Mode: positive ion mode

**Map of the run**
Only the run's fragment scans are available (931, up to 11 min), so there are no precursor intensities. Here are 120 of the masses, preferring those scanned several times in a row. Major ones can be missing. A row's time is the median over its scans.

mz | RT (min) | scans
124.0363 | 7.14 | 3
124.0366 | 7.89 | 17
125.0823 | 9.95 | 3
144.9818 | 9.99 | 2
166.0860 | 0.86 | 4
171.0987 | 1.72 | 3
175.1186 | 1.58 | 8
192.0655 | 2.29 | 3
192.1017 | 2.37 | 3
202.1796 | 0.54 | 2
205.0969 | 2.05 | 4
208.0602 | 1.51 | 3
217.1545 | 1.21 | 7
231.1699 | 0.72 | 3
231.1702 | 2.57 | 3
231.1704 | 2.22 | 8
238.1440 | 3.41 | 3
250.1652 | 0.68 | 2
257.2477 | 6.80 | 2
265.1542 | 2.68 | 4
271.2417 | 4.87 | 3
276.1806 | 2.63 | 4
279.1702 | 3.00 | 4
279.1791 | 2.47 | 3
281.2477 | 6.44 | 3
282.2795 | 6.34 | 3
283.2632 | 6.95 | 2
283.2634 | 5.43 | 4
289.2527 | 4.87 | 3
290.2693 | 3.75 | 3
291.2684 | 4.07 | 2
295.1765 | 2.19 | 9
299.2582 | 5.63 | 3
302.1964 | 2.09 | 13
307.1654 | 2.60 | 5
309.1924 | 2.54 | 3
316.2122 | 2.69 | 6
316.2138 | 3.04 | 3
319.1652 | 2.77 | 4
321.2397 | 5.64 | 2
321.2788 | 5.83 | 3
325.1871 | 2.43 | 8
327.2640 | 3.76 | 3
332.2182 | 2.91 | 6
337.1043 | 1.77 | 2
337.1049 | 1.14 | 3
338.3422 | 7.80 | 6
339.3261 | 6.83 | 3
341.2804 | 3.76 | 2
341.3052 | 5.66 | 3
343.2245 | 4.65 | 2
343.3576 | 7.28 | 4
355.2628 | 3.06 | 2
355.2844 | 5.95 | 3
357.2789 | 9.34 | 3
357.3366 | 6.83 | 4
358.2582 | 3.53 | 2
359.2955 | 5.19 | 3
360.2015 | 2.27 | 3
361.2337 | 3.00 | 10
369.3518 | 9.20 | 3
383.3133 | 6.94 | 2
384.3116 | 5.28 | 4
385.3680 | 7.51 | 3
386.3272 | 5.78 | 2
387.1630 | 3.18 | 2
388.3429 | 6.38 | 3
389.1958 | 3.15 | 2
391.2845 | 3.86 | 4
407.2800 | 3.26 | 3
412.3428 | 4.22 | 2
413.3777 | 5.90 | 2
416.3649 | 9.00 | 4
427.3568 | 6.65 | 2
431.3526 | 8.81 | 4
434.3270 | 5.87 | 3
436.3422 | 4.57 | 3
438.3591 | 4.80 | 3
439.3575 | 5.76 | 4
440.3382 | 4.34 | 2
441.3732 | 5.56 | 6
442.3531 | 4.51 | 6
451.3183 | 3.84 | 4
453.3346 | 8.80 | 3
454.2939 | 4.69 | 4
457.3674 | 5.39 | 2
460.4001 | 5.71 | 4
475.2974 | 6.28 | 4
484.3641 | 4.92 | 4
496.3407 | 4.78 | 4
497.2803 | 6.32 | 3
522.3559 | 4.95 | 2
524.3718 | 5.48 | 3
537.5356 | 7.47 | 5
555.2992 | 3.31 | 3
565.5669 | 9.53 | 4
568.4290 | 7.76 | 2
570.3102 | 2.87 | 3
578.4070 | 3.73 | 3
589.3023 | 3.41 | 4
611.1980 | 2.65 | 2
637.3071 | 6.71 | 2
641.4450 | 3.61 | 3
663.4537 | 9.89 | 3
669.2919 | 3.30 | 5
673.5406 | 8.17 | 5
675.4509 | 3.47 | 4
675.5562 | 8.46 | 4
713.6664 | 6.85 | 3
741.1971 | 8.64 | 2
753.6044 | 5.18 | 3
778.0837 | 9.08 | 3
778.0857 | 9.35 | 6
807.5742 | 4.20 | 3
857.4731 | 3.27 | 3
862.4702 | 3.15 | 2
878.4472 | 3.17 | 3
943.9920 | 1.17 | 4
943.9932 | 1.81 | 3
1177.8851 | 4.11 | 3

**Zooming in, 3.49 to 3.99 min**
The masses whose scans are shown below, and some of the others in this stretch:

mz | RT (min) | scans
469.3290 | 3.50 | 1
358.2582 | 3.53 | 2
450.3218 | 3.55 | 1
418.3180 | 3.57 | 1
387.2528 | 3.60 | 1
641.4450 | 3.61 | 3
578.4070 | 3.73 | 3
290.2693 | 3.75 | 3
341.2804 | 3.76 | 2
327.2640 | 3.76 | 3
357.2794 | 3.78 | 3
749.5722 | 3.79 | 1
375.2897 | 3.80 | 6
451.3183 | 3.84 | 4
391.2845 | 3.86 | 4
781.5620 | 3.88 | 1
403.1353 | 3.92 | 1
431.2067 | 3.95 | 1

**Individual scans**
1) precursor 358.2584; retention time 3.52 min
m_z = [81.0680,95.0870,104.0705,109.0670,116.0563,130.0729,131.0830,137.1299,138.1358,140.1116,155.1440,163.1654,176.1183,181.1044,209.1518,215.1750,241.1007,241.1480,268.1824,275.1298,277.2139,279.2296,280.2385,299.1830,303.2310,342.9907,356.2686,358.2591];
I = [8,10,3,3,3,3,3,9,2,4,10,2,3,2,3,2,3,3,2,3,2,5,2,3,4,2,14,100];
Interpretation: Mass differences fit C3H9N to 299.1830. Low-mass fragments fit 104.0705 C4H10NO2+. No confident formula. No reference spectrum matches.

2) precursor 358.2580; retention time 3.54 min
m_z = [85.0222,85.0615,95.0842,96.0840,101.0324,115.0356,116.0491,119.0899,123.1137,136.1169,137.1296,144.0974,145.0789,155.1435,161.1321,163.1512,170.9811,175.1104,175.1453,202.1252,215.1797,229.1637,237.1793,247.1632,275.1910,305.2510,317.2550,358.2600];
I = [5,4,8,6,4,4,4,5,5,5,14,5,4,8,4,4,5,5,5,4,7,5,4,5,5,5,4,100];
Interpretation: Low-mass fragments fit 116.0491 C8H6N+. No confident formula. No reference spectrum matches.

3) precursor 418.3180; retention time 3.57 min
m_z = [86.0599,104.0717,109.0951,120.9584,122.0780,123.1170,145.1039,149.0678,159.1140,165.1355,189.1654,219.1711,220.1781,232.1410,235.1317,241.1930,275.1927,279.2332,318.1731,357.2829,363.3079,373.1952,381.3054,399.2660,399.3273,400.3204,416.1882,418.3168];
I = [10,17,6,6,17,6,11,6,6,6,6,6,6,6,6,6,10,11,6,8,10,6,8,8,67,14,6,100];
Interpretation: Low-mass fragments fit 123.1170 C9H15+, 86.0599 C4H8NO+. No confident formula. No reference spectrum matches.

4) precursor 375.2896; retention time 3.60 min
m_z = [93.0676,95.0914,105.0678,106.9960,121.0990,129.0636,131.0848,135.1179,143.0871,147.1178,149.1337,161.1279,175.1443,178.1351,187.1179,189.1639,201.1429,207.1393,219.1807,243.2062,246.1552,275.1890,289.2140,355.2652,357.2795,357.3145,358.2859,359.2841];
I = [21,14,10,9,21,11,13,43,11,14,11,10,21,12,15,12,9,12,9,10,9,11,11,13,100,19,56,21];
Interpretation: Ion formula C24H39O3+; adduct and structure open.

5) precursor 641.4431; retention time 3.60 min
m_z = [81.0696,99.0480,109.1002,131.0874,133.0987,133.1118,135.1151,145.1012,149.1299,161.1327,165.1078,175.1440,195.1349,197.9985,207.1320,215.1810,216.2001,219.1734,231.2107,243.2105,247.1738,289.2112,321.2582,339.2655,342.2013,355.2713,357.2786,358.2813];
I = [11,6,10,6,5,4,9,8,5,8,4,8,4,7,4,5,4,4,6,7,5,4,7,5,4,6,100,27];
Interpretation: Low-mass fragments fit 161.1327 C12H17+, 145.1012 C11H13+, 109.1002 C8H13+, 81.0696 C6H9+. No confident formula. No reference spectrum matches.

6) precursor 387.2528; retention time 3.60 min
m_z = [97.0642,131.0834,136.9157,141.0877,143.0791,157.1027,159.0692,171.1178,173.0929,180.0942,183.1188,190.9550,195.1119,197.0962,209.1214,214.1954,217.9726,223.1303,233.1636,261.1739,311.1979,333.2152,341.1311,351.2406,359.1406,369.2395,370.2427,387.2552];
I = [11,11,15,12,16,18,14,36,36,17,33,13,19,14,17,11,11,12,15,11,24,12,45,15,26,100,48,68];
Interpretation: No confident formula. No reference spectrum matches.

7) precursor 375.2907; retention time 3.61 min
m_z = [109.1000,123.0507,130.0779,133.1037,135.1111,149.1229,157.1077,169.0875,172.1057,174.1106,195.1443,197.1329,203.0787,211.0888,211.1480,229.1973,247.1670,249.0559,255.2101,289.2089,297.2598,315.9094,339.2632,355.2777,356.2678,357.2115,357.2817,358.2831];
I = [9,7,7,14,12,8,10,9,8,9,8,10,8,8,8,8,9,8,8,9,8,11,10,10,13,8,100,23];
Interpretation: Ion formula C24H39O3+; adduct and structure open. This scan alone may not settle the call.

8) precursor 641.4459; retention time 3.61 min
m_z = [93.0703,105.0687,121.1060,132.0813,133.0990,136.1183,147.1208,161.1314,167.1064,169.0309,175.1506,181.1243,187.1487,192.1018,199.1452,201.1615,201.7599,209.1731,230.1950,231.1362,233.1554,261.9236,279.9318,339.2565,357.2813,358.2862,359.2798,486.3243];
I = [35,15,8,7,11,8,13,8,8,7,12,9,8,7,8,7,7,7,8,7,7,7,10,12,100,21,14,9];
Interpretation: Low-mass fragments fit 161.1314 C12H17+, 93.0703 C7H9+. No confident formula. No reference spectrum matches.

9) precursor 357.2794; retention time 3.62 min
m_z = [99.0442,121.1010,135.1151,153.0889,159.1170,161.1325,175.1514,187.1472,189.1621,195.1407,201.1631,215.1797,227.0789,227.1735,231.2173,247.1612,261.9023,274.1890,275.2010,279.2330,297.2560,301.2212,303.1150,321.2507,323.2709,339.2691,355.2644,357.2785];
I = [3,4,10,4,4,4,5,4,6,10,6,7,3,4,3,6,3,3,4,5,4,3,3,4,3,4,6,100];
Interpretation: Ion formula C24H37O2+; adduct and structure open.

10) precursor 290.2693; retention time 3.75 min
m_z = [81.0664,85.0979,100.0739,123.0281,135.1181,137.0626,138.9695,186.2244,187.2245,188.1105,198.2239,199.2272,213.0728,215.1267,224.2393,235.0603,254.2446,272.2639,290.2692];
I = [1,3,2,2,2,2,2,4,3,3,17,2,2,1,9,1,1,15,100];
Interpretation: Ion formula probably C16H36NO3+. This scan alone may not settle the call.

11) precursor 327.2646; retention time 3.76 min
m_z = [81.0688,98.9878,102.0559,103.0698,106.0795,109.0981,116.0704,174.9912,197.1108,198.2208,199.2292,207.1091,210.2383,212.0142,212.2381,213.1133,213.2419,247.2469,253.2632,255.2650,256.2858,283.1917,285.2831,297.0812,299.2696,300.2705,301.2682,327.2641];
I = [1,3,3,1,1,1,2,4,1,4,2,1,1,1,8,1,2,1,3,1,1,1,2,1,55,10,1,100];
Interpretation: Mass differences fit CO to 299.2696. Ranked ion formulas (unconfirmed): C18H35N2O3+, score 0.69. If right, neutral C18H34N2O3, [M+H]+. If C18H35N2O3+: assigned product ions: 299.2696 C17H35N2O2+, 253.2632 C16H33N2+, 198.2208 C13H28N+. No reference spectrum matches.

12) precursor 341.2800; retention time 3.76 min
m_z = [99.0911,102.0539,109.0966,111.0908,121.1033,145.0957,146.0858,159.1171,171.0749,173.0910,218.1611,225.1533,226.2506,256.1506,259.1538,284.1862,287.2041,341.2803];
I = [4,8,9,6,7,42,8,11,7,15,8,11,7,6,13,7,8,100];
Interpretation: Low-mass fragments fit 173.0910 C7H13N2O3+, 111.0908 C6H11N2+, 99.0911 C5H11N2+. No confident formula. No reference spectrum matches.

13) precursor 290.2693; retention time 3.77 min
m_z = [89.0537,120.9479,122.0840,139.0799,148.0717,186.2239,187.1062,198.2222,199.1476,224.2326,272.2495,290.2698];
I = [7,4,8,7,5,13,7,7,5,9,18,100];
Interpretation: Ion formula probably C16H36NO3+. This scan alone may not settle the call.

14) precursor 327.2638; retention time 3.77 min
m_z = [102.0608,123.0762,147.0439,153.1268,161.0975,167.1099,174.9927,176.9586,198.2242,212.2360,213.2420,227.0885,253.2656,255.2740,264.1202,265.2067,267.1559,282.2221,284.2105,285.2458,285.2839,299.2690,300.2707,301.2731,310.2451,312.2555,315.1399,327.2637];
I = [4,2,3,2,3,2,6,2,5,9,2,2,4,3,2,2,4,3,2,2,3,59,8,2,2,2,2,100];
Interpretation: Ion formula probably C18H35N2O3+.
Peak assignments: 147.0439 C9H7O2+; 212.2360 C14H30N+; 299.2690 C17H35N2O2+; 327.2637 C18H35N2O3+ precursor

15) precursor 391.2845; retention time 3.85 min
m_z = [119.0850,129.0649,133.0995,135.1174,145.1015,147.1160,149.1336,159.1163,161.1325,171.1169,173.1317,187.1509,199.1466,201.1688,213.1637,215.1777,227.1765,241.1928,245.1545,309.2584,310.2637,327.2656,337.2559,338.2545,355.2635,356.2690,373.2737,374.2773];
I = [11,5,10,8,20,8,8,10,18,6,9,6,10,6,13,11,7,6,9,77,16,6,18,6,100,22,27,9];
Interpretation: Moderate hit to 12-Ketolithocholic acid, CC(CCC(=O)O)C1CCC2C3CCC4CC(O)CCC4(C)C3CC(=O)C12C; C24H38O4 as [M+H]+. The formula is firmer than the structure.
Peak assignments: 119.0850 C9H11+; 135.1174 C10H15+; 145.1015 C11H13+; 147.1160 C11H15+; 159.1163 C12H15+; 161.1325 C12H17+; 171.1169 C13H15+; 173.1317 C13H17+; 213.1637 C16H21+; 309.2584 C23H33+; 355.2635 C24H35O2+; 373.2737 C24H37O3+

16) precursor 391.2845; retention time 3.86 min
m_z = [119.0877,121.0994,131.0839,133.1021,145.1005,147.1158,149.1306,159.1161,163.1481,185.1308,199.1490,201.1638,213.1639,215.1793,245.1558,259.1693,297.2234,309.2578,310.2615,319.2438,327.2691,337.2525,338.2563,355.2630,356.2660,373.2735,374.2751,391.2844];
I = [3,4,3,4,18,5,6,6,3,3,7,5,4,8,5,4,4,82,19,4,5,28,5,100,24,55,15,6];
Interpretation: [M+H]+ of 12-Ketolithocholic acid (C24H38O4); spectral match. CC(CCC(=O)O)C1CCC2C3CCC4CC(O)CCC4(C)C3CC(=O)C12C.
Peak assignments: 145.1005 C11H13+; 163.1481 C12H19+; 201.1638 C15H21+; 213.1639 C16H21+; 215.1793 C16H23+; 259.1693 C17H23O2+; 309.2578 C23H33+; 337.2525 C24H33O+; 355.2630 C24H35O2+; 373.2735 C24H37O3+; 391.2844 C24H39O4+ precursor

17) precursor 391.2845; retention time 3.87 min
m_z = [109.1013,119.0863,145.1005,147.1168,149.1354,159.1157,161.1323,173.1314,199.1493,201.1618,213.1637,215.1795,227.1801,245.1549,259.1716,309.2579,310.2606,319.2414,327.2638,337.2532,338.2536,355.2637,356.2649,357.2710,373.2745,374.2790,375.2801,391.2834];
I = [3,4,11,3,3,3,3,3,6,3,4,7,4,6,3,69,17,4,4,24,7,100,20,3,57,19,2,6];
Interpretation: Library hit: 12-Ketolithocholic acid; C24H38O4; [M+H]+; CC(CCC(=O)O)C1CCC2C3CCC4CC(O)CCC4(C)C3CC(=O)C12C.
Peak assignments: 145.1005 C11H13+; 161.1323 C12H17+; 213.1637 C16H21+; 215.1795 C16H23+; 309.2579 C23H33+; 319.2414 C24H31+; 337.2532 C24H33O+; 355.2637 C24H35O2+; 373.2745 C24H37O3+; 391.2834 C24H39O4+ precursor

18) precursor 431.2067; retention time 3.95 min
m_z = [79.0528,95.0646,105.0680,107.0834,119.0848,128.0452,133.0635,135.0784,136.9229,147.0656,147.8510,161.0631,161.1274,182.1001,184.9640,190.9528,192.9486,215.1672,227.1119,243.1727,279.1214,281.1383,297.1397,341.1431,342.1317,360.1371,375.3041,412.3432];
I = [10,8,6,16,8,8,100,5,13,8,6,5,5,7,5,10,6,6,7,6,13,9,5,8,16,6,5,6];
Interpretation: Ion formula probably C24H31O7+.
Peak assignments: 119.0848 C9H11+; 133.0635 C9H9O+; 147.0656 C6H11O4+; 227.1119 C8H19O7+; 243.1727 C17H23O+; 279.1214 C15H19O5+; 281.1383 C15H21O5+

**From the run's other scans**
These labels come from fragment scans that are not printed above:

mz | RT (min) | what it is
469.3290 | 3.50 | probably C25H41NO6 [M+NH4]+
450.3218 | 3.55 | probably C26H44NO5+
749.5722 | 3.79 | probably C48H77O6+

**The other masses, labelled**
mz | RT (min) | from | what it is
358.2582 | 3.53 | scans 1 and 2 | not assigned
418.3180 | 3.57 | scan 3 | not assigned
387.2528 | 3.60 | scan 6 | not assigned
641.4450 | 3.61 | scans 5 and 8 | not assigned
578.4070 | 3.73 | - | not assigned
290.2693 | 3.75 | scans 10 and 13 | tentatively C16H36NO3+
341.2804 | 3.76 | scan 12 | not assigned
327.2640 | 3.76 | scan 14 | tentatively C18H35N2O3+
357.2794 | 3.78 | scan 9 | probably C24H37O2+
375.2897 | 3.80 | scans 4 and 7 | probably C24H39O3+
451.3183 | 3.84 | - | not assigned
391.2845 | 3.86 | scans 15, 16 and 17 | putatively 12-Ketolithocholic acid, C24H38O4 [M+H]+
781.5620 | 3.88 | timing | probably [2M+H]+ of the molecule that gives 391.2845 (putatively 12-Ketolithocholic acid)
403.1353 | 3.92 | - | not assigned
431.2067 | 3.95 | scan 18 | tentatively C24H31O7+

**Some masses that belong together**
- At 3.86 min, 2 masses probably come from one molecule, putatively 12-Ketolithocholic acid (C24H38O4): 391.2845 [M+H]+ and 781.5620 [2M+H]+.